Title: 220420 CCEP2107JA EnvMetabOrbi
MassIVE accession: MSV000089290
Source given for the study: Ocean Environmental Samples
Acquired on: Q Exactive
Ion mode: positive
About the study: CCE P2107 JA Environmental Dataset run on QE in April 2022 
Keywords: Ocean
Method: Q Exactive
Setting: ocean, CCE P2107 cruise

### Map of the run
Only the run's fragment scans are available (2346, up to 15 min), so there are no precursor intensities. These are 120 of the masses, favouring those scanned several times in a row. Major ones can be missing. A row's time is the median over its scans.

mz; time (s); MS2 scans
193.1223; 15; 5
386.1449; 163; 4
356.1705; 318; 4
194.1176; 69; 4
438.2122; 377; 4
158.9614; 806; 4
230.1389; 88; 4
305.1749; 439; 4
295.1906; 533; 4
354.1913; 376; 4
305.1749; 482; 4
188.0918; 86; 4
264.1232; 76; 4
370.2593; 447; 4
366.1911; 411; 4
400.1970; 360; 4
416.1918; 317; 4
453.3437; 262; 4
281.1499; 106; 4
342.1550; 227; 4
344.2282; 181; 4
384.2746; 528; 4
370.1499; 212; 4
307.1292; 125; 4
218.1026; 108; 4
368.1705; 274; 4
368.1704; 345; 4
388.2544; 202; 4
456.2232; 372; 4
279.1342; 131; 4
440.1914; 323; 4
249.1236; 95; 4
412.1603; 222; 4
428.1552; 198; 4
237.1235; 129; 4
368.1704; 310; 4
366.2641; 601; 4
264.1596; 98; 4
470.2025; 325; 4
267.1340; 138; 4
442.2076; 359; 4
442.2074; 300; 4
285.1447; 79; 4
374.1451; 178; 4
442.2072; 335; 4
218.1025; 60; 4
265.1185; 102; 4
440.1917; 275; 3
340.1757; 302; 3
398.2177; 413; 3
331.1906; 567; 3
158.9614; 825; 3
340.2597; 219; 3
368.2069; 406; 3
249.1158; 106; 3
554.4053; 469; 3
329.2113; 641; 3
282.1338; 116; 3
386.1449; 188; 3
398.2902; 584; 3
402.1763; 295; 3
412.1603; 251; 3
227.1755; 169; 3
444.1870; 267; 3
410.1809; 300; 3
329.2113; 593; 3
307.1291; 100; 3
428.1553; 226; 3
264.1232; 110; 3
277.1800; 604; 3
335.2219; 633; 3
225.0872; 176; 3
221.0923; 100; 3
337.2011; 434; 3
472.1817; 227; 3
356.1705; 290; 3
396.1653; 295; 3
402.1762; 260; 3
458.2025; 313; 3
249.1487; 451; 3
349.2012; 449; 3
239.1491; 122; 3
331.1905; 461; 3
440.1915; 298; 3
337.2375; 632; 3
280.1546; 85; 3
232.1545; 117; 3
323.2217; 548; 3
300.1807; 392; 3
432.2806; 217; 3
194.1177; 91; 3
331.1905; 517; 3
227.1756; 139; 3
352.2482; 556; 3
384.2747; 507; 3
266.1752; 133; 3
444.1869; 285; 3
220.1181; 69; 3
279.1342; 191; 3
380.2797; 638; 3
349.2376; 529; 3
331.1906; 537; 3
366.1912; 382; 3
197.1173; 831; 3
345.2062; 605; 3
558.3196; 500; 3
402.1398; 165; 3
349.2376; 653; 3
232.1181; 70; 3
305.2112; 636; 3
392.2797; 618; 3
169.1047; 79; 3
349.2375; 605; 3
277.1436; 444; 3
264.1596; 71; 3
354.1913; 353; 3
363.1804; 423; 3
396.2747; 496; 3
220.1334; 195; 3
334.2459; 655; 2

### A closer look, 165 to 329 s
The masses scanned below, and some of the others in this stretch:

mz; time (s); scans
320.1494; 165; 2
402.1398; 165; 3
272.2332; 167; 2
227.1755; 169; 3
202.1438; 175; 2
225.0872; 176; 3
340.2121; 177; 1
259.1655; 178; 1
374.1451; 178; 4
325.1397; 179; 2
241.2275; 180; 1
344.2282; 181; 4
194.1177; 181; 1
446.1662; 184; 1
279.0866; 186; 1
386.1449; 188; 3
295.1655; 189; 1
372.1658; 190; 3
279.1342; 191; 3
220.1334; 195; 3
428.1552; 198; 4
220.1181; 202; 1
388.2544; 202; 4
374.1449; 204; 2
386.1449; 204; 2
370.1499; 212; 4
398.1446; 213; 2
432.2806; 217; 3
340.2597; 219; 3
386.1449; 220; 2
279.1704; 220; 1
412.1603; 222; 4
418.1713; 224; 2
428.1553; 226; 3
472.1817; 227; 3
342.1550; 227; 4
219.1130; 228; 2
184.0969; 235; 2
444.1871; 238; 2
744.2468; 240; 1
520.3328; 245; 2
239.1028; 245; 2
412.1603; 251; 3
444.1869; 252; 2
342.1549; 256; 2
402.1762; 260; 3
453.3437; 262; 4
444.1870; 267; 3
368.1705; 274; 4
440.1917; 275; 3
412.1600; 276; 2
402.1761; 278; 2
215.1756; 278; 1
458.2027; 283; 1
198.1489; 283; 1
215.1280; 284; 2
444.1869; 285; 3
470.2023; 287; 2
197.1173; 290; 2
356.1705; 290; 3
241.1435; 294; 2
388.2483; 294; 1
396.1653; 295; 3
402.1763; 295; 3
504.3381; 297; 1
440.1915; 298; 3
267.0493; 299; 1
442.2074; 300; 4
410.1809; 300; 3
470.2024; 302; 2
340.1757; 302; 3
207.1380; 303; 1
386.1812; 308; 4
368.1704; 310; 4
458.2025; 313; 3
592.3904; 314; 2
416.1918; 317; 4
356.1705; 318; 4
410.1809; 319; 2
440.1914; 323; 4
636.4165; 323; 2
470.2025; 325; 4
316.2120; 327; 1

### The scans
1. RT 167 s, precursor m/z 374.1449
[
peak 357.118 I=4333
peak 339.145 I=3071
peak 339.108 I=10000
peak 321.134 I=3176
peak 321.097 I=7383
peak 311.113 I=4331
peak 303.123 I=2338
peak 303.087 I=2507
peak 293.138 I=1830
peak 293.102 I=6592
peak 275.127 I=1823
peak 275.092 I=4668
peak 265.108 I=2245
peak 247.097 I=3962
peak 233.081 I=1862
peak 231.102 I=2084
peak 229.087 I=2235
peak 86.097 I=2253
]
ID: Ion formula C16H24NO9+; adduct and structure open. Estimated probability 1.00.
Assigned peaks:
  229.087 = C14H13O3+
  231.102 = C14H15O3+
  233.081 = C13H13O4+
  247.097 = C14H15O4+
  265.108 = C14H17O5+
  275.092 = C15H15O5+
  293.102 = C15H17O6+
  303.087 = C16H15O6+
  311.113 = C15H19O7+ loss of CH5NO2
  321.097 = C16H17O7+ loss of 2 H2O + NH3
  339.108 = C16H19O8+ loss of H2O + NH3
  357.118 = C16H21O9+ loss of NH3

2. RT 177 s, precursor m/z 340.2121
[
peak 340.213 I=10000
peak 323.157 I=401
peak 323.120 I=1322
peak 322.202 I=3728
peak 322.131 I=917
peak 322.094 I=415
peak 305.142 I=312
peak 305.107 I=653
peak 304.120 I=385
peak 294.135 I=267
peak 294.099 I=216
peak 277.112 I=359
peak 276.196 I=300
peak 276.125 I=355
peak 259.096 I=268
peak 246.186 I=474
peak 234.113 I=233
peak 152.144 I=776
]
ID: Ion formula C18H30NO5+; adduct and structure open. This ion alone may not settle the call. Estimated probability 0.95.
Assigned peaks:
  152.144 = C10H18N+
  246.186 = C16H24NO+ loss of C2H6O4
  276.196 = C17H26NO2+ loss of CH2O2 + H2O
  322.202 = C18H28NO4+ loss of H2O
  340.213 = C18H30NO5+ (precursor)

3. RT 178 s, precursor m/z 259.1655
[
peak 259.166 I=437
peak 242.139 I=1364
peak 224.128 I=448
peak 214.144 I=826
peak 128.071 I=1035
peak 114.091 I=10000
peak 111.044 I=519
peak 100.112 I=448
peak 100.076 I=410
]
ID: Ion C12H23N2O4+, likely [M+H]+ of C12H22N2O4; structure open. Estimated probability 0.98. Likely class: Fatty Acyls.
Ranked candidates for C12H22N2O4 [M+H]+:
  NC(=O)CCCCC(=O)NCCCCCC(=O)O (in silico) (11%)
  none of these (89%)
Assigned peaks:
  100.076 = C5H10NO+
  100.112 = C6H14N+
  111.044 = C6H7O2+
  114.091 = C6H12NO+
  128.071 = C6H10NO2+
  214.144 = C11H20NO3+ loss of CH3NO
  224.128 = C12H18NO3+ loss of H2O + NH3
  242.139 = C12H20NO4+ loss of NH3
  259.166 = C12H23N2O4+ (precursor)

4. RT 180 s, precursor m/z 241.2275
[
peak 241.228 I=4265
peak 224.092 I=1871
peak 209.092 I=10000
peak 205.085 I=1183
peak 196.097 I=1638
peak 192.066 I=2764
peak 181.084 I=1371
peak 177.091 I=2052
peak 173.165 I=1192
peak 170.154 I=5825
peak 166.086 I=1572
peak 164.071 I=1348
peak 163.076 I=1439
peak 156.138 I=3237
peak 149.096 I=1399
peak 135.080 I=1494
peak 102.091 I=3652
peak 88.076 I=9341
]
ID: Tentative composition C14H29N2O+. This spectrum alone may not be enough to confirm it.

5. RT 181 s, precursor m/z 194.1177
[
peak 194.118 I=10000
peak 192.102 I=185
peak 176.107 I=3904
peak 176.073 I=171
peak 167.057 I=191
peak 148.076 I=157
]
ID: Ion C11H16NO2+, likely [M+H]+ of C11H15NO2; structure open. Estimated probability 0.89.
Assigned peaks:
  148.076 = C9H10NO+ loss of C2H6O
  176.107 = C11H14NO+ loss of H2O
  194.118 = C11H16NO2+ (precursor)

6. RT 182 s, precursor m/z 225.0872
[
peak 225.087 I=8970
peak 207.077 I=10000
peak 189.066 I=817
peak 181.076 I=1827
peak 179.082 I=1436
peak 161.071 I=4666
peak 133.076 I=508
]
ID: Ion C10H13N2O4+, likely [M+H]+ of C10H12N2O4; structure open. Estimated probability 0.92.
Assigned peaks:
  133.076 = C8H9N2+ loss of C2H4O4
  161.071 = C9H9N2O+ loss of CH2O2 + H2O
  179.082 = C9H11N2O2+ loss of CH2O2
  189.066 = C10H9N2O2+ loss of 2 H2O
  207.077 = C10H11N2O3+ loss of H2O
  225.087 = C10H13N2O4+ (precursor)

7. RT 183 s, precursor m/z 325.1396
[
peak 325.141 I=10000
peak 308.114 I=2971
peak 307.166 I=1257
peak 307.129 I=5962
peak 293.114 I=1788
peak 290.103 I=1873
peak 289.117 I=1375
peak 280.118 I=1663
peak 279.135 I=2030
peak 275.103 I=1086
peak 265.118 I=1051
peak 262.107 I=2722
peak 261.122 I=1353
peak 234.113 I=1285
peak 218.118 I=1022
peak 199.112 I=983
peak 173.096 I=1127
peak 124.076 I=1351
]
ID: Ion formula C15H21N2O6+; adduct and structure open. Estimated probability 0.99.
Assigned peaks:
  124.076 = C7H10NO+
  173.096 = C12H13O+
  199.112 = C14H15O+
  218.118 = C13H16NO2+
  234.113 = C13H16NO3+ loss of C2H5NO3
  262.107 = C14H16NO4+ loss of CH5NO2
  265.118 = C13H17N2O4+ loss of C2H4O2
  275.103 = C14H15N2O4+
  279.135 = C14H19N2O4+ loss of CH2O2
  280.118 = C14H18NO5+ loss of CH3NO
  290.103 = C15H16NO5+ loss of H2O + NH3
  293.114 = C14H17N2O5+ loss of CH4O
  307.129 = C15H19N2O5+ loss of H2O
  308.114 = C15H18NO6+ loss of NH3
  325.141 = C15H21N2O6+ (precursor)

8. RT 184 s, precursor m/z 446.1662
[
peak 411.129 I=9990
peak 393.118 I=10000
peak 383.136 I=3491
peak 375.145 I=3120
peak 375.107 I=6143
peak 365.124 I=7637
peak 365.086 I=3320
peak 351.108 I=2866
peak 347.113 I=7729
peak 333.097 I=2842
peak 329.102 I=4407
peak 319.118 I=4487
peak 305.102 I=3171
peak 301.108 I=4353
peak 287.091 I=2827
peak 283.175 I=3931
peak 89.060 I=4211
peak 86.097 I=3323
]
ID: Ion formula C19H28NO11+; adduct and structure open. Estimated probability 0.99.
Assigned peaks:
  89.060 = C4H9O2+
  287.091 = C16H15O5+
  301.108 = C17H17O5+
  305.102 = C16H17O6+
  319.118 = C17H19O6+
  329.102 = C18H17O6+
  333.097 = C17H17O7+
  347.113 = C18H19O7+
  351.108 = C17H19O8+
  365.124 = C18H21O8+
  375.107 = C19H19O8+
  393.118 = C19H21O9+ loss of 2 H2O + NH3
  411.129 = C19H23O10+ loss of H2O + NH3

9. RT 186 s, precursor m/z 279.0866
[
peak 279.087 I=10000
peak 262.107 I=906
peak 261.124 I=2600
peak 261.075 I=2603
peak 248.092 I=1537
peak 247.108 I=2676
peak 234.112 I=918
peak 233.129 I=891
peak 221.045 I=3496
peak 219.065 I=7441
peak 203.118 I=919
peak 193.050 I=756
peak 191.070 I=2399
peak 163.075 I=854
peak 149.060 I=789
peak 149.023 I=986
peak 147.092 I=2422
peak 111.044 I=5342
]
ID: Ion formula C14H15O6+; adduct and structure open. Estimated probability 1.00.
Assigned peaks:
  111.044 = C6H7O2+
  149.023 = C8H5O3+
  149.060 = C9H9O2+
  163.075 = C10H11O2+
  191.070 = C11H11O3+ loss of C3H4O3
  193.050 = C10H9O4+ loss of C4H6O2
  219.065 = C12H11O4+ loss of C2H4O2
  221.045 = C11H9O5+ loss of C3H6O
  261.075 = C14H13O5+ loss of H2O
  279.087 = C14H15O6+ (precursor)

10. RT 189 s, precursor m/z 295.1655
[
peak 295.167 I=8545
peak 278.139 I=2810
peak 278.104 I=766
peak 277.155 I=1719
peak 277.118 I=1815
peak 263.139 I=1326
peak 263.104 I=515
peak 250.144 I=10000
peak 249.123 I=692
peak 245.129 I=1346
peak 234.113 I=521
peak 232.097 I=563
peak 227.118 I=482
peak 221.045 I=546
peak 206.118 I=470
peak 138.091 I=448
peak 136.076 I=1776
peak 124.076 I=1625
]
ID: Ion formula C15H23N2O4+; adduct and structure open. Estimated probability 0.99.
Assigned peaks:
  124.076 = C7H10NO+
  136.076 = C8H10NO+
  138.091 = C8H12NO+
  206.118 = C12H16NO2+ loss of C3H7NO2
  227.118 = C14H15N2O+
  232.097 = C13H14NO3+
  234.113 = C13H16NO3+ loss of C2H7NO
  245.129 = C14H17N2O2+
  249.123 = C13H17N2O3+ loss of C2H6O
  250.144 = C14H20NO3+ loss of CH3NO
  263.139 = C14H19N2O3+ loss of CH4O
  277.155 = C15H21N2O3+ loss of H2O
  278.139 = C15H20NO4+ loss of NH3
  295.167 = C15H23N2O4+ (precursor)

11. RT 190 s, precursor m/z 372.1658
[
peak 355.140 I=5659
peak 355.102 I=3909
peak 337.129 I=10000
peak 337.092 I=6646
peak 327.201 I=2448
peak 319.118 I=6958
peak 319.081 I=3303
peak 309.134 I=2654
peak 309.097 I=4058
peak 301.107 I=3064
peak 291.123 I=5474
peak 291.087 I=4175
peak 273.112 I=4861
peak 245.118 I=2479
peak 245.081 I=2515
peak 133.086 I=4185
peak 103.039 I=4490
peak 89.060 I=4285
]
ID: Ion C17H26NO8+, likely [M+NH4]+ of C17H22O8; structure open. Estimated probability 0.99.
Assigned peaks:
  89.060 = C4H9O2+
  103.039 = C4H7O3+
  245.081 = C14H13O4+
  245.118 = C15H17O3+
  273.112 = C16H17O4+
  291.087 = C15H15O6+
  291.123 = C16H19O5+
  301.107 = C17H17O5+
  309.097 = C15H17O7+
  309.134 = C16H21O6+ loss of CH5NO2
  319.118 = C17H19O6+ loss of 2 H2O + NH3
  337.129 = C17H21O7+ loss of H2O + NH3
  355.140 = C17H23O8+ loss of NH3

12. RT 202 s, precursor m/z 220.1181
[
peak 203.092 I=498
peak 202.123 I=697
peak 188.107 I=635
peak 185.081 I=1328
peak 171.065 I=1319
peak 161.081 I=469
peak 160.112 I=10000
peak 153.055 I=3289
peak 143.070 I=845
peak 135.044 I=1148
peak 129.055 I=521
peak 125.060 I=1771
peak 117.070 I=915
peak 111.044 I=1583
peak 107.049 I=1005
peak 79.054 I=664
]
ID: Ion C9H18NO5+, likely [M+NH4]+ of C9H14O5; structure open. Estimated probability 0.94.
Assigned peaks:
  79.054 = C6H7+
  107.049 = C7H7O+
  111.044 = C6H7O2+
  125.060 = C7H9O2+
  129.055 = C6H9O3+ loss of C3H9NO2
  135.044 = C8H7O2+
  143.070 = C7H11O3+ loss of C2H7NO2
  153.055 = C8H9O3+
  161.081 = C7H13O4+ loss of C2H5NO
  171.065 = C8H11O4+
  185.081 = C9H13O4+ loss of H2O + NH3
  203.092 = C9H15O5+ loss of NH3

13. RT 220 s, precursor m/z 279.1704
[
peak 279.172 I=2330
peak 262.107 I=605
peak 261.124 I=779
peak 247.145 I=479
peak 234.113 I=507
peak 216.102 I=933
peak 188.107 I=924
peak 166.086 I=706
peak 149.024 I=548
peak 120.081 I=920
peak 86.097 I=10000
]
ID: [M+H]+ of C15H22N2O3; a weak lead is H-Leu-Phe-OH, CC(C)CC(N)C(=O)NC(Cc1ccccc1)C(=O)O or something close to it. Estimated probability 0.56. Likely class: Carboxylic acids and derivatives.
Ranked candidates for C15H22N2O3 [M+H]+:
  H-Leu-Phe-OH, CC(C)CC(N)C(=O)NC(Cc1ccccc1)C(=O)O (26%)
  H-Ile-Phe, CCC(C)C(N)C(=O)NC(Cc1ccccc1)C(=O)O (7%)
  none of these (67%)
Assigned peaks:
  86.097 = C5H12N+
  120.081 = C8H10N+
  149.024 = C8H5O3+
  166.086 = C9H12NO2+
  188.107 = C12H14NO+ loss of C3H9NO2
  216.102 = C13H14NO2+
  234.113 = C13H16NO3+ loss of C2H7N
  247.145 = C14H19N2O2+ loss of CH4O
  279.172 = C15H23N2O3+ (precursor)

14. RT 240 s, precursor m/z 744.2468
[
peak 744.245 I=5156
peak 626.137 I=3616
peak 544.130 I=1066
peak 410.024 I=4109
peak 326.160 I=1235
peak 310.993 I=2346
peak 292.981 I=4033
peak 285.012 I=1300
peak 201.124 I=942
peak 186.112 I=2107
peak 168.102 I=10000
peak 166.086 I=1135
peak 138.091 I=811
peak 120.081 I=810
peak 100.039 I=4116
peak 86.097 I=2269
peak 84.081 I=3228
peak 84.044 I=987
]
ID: Low-mass fragments fit 168.102 C9H14NO2+, 166.086 C9H12NO2+, 138.091 C8H12NO+, 120.081 C8H10N+, 100.039 C4H6NO2+, 86.097 C5H12N+, 84.081 C5H10N+, 84.044 C4H6NO+.

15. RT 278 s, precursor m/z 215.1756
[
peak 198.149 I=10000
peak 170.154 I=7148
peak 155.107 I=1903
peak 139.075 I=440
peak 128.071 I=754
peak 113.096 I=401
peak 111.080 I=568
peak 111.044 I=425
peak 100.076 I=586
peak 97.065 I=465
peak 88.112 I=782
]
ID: Tentatively N'-pentylhexanediamide, CCCCCNC(=O)CCCCC(N)=O (C11H22N2O2, [M+H]+). Estimated probability 0.53. Likely class: Fatty Acyls.
Ranked candidates for C11H22N2O2 [M+H]+:
  N'-pentylhexanediamide, CCCCCNC(=O)CCCCC(N)=O (53%)
  N'-(3-methylbutyl)hexanediamide, CC(C)CCNC(=O)CCCCC(N)=O (9%)
  none of these (38%)
Assigned peaks:
  88.112 = C5H14N+
  97.065 = C6H9O+
  100.076 = C5H10NO+
  111.044 = C6H7O2+
  111.080 = C7H11O+
  113.096 = C7H13O+
  128.071 = C6H10NO2+ loss of C5H13N
  155.107 = C9H15O2+ loss of C2H8N2
  170.154 = C10H20NO+ loss of CH3NO
  198.149 = C11H20NO2+ loss of NH3

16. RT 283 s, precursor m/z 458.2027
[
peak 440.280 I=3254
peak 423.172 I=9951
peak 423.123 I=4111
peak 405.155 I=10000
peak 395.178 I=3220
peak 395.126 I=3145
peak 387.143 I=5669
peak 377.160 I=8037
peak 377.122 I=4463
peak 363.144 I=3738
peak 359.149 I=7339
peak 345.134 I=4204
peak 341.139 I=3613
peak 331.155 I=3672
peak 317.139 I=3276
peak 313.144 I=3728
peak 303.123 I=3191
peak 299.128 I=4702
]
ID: Ion formula C21H32NO10+; adduct and structure open. Estimated probability 0.99.
Assigned peaks:
  299.128 = C18H19O4+
  313.144 = C19H21O4+
  317.139 = C18H21O5+
  331.155 = C19H23O5+
  341.139 = C20H21O5+
  345.134 = C19H21O6+
  359.149 = C20H23O6+
  363.144 = C19H23O7+
  377.160 = C20H25O7+
  405.155 = C21H25O8+ loss of 2 H2O + NH3

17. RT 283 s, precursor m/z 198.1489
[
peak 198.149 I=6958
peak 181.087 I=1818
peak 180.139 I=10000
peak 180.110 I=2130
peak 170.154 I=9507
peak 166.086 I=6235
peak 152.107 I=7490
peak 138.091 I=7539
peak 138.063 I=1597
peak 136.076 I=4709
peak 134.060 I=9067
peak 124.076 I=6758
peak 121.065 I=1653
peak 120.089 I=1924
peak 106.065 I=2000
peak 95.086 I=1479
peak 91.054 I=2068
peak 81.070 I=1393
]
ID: Comes out with scan 15, and the two masses fit one molecule, C11H22N2O2, as [M+H]+ there and [M+H-NH3]+ here. That would make the ion C11H20NO2+.
Assigned peaks:
  81.070 = C6H9+
  91.054 = C7H7+
  95.086 = C7H11+
  106.065 = C7H8N+
  121.065 = C8H9O+
  124.076 = C7H10NO+ loss of C4H10O
  136.076 = C8H10NO+
  138.091 = C8H12NO+ loss of C3H8O
  152.107 = C9H14NO+ loss of C2H6O
  170.154 = C10H20NO+ loss of CO
  180.139 = C11H18NO+ loss of H2O
  198.149 = C11H20NO2+ (precursor)

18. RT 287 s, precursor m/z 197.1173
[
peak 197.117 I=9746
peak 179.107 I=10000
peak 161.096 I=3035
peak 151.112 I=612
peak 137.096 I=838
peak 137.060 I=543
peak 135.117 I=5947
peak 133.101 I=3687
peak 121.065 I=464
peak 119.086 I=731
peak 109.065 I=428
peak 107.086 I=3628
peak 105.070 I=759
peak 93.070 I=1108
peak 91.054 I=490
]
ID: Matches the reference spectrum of Loliolide. Formula C11H16O3, ion [M+H]+, structure CC1(C)CC(O)CC2(C)OC(=O)C=C12.
Assigned peaks:
  91.054 = C7H7+
  93.070 = C7H9+
  105.070 = C8H9+ loss of C3H8O3
  107.086 = C8H11+ loss of C3H6O3
  109.065 = C7H9O+ loss of C4H8O2
  119.086 = C9H11+ loss of C2H6O3
  121.065 = C8H9O+ loss of C3H8O2
  135.117 = C10H15+ loss of CH2O3
  137.060 = C8H9O2+ loss of C3H8O
  137.096 = C9H13O+ loss of C2H4O2
  151.112 = C10H15O+ loss of CH2O2
  161.096 = C11H13O+ loss of 2 H2O
  179.107 = C11H15O2+ loss of H2O
  197.117 = C11H17O3+ (precursor)

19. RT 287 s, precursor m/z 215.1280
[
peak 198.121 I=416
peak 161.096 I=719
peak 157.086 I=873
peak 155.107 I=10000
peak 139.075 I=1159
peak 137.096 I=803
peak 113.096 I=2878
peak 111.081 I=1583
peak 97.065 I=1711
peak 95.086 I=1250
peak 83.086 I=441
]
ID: Ion formula C11H19O4+; adduct and structure open. Estimated probability 1.00. Likely class: Keto acids and derivatives.
Assigned peaks:
  83.086 = C6H11+
  95.086 = C7H11+
  97.065 = C6H9O+
  111.081 = C7H11O+
  113.096 = C7H13O+
  137.096 = C9H13O+ loss of C2H6O3
  139.075 = C8H11O2+ loss of C3H8O2
  155.107 = C9H15O2+ loss of C2H4O2
  157.086 = C8H13O3+ loss of C3H6O
  161.096 = C11H13O+ loss of 3 H2O

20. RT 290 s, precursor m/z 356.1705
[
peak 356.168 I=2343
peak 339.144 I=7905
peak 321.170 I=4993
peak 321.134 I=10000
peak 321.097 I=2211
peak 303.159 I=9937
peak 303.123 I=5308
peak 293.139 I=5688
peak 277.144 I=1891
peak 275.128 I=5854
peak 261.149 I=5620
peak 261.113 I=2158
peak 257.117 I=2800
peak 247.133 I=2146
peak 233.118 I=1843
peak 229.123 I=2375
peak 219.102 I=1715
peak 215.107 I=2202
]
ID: Ion C17H26NO7+, likely [M+NH4]+ of C17H22O7; structure open. Estimated probability 0.97.
Assigned peaks:
  215.107 = C14H15O2+
  219.102 = C13H15O3+
  229.123 = C15H17O2+
  233.118 = C14H17O3+
  247.133 = C15H19O3+
  257.117 = C16H17O3+
  261.113 = C15H17O4+
  261.149 = C16H21O3+ loss of CH5NO4
  275.128 = C16H19O4+
  277.144 = C16H21O4+ loss of CH5NO3
  293.139 = C16H21O5+ loss of CH5NO2
  303.123 = C17H19O5+ loss of 2 H2O + NH3
  321.134 = C17H21O6+ loss of H2O + NH3
  339.144 = C17H23O7+ loss of NH3
  356.168 = C17H26NO7+ (precursor)

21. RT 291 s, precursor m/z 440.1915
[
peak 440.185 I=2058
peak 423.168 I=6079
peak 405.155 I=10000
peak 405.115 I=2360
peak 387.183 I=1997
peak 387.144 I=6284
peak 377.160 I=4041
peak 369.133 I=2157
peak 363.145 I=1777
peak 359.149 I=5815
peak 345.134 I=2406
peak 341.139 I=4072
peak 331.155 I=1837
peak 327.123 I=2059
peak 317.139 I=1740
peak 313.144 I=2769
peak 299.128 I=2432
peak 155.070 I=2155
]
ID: Ion C21H30NO9+, likely [M+NH4]+ of C21H26O9; structure open. Estimated probability 0.96.
Assigned peaks:
  155.070 = C8H11O3+
  299.128 = C18H19O4+
  313.144 = C19H21O4+
  317.139 = C18H21O5+
  327.123 = C19H19O5+
  331.155 = C19H23O5+
  341.139 = C20H21O5+
  345.134 = C19H21O6+
  359.149 = C20H23O6+
  363.145 = C19H23O7+ loss of C2H7NO2
  369.133 = C21H21O6+
  377.160 = C20H25O7+ loss of CH5NO2
  387.144 = C21H23O7+ loss of 2 H2O + NH3
  405.155 = C21H25O8+ loss of H2O + NH3

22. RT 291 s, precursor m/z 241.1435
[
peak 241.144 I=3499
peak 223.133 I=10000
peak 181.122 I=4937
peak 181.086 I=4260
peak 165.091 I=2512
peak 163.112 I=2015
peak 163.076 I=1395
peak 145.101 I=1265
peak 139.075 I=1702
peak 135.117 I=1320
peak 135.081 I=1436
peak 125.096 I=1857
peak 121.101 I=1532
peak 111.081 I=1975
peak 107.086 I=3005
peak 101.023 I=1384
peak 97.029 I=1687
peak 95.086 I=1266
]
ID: Ion C13H21O4+, likely [M+H]+ of C13H20O4; structure open. Estimated probability 0.95.
Assigned peaks:
  95.086 = C7H11+
  97.029 = C5H5O2+
  101.023 = C4H5O3+
  107.086 = C8H11+
  111.081 = C7H11O+
  125.096 = C8H13O+
  135.117 = C10H15+
  139.075 = C8H11O2+
  163.076 = C10H11O2+
  163.112 = C11H15O+ loss of C2H6O3
  165.091 = C10H13O2+ loss of C3H8O2
  181.086 = C10H13O3+ loss of C3H8O
  181.122 = C11H17O2+ loss of C2H4O2
  223.133 = C13H19O3+ loss of H2O
  241.144 = C13H21O4+ (precursor)

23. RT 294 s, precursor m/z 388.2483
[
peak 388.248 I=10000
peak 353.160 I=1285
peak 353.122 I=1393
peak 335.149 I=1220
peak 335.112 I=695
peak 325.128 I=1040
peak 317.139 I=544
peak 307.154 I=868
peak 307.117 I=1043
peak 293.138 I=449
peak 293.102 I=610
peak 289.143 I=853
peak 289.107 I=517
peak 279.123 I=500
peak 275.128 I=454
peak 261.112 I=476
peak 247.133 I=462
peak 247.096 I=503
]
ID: Unknown.

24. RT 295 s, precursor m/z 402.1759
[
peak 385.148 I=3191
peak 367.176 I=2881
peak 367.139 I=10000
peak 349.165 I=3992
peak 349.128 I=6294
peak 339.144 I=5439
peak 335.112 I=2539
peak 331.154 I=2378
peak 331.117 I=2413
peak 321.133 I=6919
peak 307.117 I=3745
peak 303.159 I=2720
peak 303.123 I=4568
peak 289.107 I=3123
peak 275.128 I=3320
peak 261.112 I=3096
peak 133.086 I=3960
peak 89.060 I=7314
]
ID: Ion C18H28NO9+, likely [M+NH4]+ of C18H24O9; structure open. Estimated probability 0.98.
Assigned peaks:
  89.060 = C4H9O2+
  261.112 = C15H17O4+
  275.128 = C16H19O4+
  289.107 = C16H17O5+
  303.123 = C17H19O5+
  307.117 = C16H19O6+
  321.133 = C17H21O6+
  331.117 = C18H19O6+
  335.112 = C17H19O7+
  339.144 = C17H23O7+ loss of CH5NO2
  349.128 = C18H21O7+ loss of 2 H2O + NH3
  367.139 = C18H23O8+ loss of H2O + NH3

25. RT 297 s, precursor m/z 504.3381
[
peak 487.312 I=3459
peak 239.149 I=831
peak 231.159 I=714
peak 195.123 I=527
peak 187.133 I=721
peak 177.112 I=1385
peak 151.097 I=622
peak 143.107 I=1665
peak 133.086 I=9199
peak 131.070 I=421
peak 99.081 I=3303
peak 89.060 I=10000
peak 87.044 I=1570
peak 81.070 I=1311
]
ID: Ion C22H50NO11+, likely [M+NH4]+ of C22H46O11; structure open. Estimated probability 1.00. Likely class: Organooxygen compounds.
Assigned peaks:
  81.070 = C6H9+
  87.044 = C4H7O2+
  89.060 = C4H9O2+
  99.081 = C6H11O+
  131.070 = C6H11O3+
  143.107 = C8H15O2+
  151.097 = C6H15O4+
  177.112 = C8H17O4+
  187.133 = C10H19O3+
  195.123 = C8H19O5+
  231.159 = C12H23O4+
  239.149 = C10H23O6+
  487.312 = C22H47O11+ loss of NH3

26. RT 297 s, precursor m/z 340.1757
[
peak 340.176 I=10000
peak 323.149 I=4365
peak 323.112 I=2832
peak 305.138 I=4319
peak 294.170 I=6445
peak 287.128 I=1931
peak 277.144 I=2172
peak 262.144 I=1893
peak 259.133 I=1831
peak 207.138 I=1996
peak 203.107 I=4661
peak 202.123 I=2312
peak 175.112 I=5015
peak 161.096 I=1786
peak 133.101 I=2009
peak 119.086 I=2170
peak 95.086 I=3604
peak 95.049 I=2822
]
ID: Ion formula C17H26NO6+; adduct and structure open. Estimated probability 1.00.
Assigned peaks:
  95.049 = C6H7O+
  95.086 = C7H11+
  119.086 = C9H11+
  161.096 = C11H13O+
  175.112 = C12H15O+
  202.123 = C13H16NO+
  203.107 = C13H15O2+
  207.138 = C13H19O2+
  259.133 = C16H19O3+
  262.144 = C15H20NO3+ loss of C2H6O3
  277.144 = C16H21O4+ loss of CH5NO2
  287.128 = C17H19O4+ loss of 2 H2O + NH3
  294.170 = C16H24NO4+ loss of CH2O2
  305.138 = C17H21O5+ loss of H2O + NH3
  323.149 = C17H23O6+ loss of NH3
  340.176 = C17H26NO6+ (precursor)

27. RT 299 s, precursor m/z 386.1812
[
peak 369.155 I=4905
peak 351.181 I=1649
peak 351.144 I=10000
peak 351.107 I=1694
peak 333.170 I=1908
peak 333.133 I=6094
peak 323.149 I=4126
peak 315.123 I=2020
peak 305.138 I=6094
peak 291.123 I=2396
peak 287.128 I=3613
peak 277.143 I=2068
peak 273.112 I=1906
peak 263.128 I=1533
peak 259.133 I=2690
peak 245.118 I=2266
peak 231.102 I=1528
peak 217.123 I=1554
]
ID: Ion C18H28NO8+, likely [M+NH4]+ of C18H24O8; structure open. Estimated probability 0.99.
Assigned peaks:
  217.123 = C14H17O2+
  245.118 = C15H17O3+
  259.133 = C16H19O3+
  263.128 = C15H19O4+
  273.112 = C16H17O4+
  277.143 = C16H21O4+
  287.128 = C17H19O4+
  291.123 = C16H19O5+
  305.138 = C17H21O5+
  315.123 = C18H19O5+
  323.149 = C17H23O6+ loss of CH5NO2
  333.133 = C18H21O6+ loss of 2 H2O + NH3
  351.144 = C18H23O7+ loss of H2O + NH3
  369.155 = C18H25O8+ loss of NH3

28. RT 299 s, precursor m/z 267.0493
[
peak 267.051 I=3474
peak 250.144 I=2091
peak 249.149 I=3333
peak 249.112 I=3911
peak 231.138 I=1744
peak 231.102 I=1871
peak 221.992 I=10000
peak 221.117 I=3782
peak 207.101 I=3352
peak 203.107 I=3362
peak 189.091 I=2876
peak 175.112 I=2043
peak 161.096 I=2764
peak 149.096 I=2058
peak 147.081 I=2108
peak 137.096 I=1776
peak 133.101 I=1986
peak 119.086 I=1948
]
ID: Ion C12H16BrN2+, likely [M+H]+ of C12H15BrN2; structure open. Some main peaks are unassigned, so the spectrum may be mixed.

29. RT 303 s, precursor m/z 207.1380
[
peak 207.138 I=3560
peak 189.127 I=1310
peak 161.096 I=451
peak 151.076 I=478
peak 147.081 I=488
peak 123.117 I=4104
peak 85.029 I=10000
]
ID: Ion formula C13H19O2+; adduct and structure open. Estimated probability 1.00.
Assigned peaks:
  85.029 = C4H5O2+
  123.117 = C9H15+ loss of C4H4O2
  147.081 = C10H11O+ loss of C3H8O
  151.076 = C9H11O2+ loss of C4H8
  161.096 = C11H13O+ loss of C2H6O
  189.127 = C13H17O+ loss of H2O
  207.138 = C13H19O2+ (precursor)

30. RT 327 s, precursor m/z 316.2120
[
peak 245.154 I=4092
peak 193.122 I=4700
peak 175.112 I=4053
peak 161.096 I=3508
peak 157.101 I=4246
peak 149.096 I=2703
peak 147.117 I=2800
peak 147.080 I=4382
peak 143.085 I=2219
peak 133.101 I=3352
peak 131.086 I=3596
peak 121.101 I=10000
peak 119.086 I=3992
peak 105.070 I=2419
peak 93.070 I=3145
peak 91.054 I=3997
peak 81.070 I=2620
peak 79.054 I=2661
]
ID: Tentative composition C16H30NO5+. This spectrum alone may not be enough to confirm it. Estimated probability 0.69.
Assigned peaks:
  79.054 = C6H7+
  81.070 = C6H9+
  91.054 = C7H7+
  93.070 = C7H9+
  105.070 = C8H9+
  119.086 = C9H11+
  143.085 = C11H11+
  147.080 = C10H11O+
  147.117 = C11H15+
  149.096 = C10H13O+
  157.101 = C12H13+
  161.096 = C11H13O+
  245.154 = C16H21O2+

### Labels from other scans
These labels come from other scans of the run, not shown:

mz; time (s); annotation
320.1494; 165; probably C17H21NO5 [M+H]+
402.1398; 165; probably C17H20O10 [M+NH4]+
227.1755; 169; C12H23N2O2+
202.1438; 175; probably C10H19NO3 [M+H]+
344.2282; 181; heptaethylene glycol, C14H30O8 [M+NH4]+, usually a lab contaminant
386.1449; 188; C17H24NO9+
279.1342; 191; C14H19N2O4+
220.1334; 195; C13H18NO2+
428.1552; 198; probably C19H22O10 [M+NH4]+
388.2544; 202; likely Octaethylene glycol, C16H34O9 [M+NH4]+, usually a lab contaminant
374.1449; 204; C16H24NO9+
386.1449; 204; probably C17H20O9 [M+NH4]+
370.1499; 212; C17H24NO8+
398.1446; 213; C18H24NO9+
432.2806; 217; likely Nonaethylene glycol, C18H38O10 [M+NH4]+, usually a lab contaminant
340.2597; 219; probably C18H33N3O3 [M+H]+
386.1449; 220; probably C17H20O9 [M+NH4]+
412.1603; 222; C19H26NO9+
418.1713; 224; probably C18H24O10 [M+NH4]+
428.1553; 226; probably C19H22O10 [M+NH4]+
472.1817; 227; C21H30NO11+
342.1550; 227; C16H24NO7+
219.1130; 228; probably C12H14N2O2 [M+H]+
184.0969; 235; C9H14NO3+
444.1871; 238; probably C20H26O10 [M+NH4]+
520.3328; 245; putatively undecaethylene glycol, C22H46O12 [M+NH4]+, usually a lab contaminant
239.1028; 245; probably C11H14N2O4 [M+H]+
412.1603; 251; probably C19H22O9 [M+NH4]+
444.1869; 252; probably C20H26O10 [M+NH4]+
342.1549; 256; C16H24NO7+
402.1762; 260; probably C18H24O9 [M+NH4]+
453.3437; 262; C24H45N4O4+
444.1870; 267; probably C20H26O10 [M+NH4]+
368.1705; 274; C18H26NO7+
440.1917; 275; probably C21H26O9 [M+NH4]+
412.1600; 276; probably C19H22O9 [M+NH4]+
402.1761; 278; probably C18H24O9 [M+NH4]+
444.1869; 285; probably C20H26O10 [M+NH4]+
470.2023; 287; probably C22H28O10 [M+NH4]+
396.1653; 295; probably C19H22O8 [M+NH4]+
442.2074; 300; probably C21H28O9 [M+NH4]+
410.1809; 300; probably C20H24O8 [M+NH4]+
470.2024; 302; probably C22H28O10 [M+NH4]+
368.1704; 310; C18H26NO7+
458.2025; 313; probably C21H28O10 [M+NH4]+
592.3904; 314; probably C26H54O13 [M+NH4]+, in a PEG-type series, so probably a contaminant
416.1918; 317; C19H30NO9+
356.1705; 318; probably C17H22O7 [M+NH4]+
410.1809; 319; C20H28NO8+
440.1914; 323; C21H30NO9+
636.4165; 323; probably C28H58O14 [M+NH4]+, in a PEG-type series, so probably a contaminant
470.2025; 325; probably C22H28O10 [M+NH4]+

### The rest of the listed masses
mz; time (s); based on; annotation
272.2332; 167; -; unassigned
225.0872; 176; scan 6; probably C10H12N2O4 [M+H]+
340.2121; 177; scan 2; probably C18H30NO5+
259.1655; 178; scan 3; probably C12H22N2O4 [M+H]+
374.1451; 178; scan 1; C16H24NO9+
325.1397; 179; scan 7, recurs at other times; C15H21N2O6+ (perhaps background, or a peak's tail)
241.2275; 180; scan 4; tentatively C14H29N2O+
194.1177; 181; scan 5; probably C11H15NO2 [M+H]+
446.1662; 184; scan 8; C19H28NO11+
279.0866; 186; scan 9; C14H15O6+
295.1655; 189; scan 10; C15H23N2O4+
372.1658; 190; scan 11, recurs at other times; probably C17H22O8 [M+NH4]+ (perhaps background, or a peak's tail)
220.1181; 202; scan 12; probably C9H14O5 [M+NH4]+
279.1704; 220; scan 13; tentatively H-Leu-Phe-OH or an isomer, C15H22N2O3 [M+H]+
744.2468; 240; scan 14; unassigned
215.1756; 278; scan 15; tentatively N'-pentylhexanediamide, C11H22N2O2 [M+H]+
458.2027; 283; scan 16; C21H32NO10+
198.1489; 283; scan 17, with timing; probably [M+H-NH3]+ of the molecule that gives 215.1756 (tentatively N'-pentylhexanediamide)
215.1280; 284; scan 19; C11H19O4+
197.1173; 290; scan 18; putatively Loliolide, C11H16O3 [M+H]+
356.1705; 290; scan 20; probably C17H22O7 [M+NH4]+
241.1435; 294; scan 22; probably C13H20O4 [M+H]+
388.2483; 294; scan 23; unassigned
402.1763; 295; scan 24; probably C18H24O9 [M+NH4]+
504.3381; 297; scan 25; probably C22H46O11 [M+NH4]+, in a PEG-type series, so probably a contaminant
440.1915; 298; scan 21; probably C21H26O9 [M+NH4]+
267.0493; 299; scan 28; probably C12H15BrN2 [M+H]+ (the spectrum may be mixed)
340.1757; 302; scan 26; C17H26NO6+
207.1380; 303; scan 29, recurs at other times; C13H19O2+ (perhaps background, or a peak's tail)
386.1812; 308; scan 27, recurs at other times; probably C18H24O8 [M+NH4]+ (perhaps background, or a peak's tail)
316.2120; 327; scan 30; tentatively C16H30NO5+

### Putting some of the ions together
- At 278 s, 2 masses probably come from one molecule, tentatively N'-pentylhexanediamide (C11H22N2O2): 215.1756 [M+H]+ and 198.1489 [M+H-NH3]+.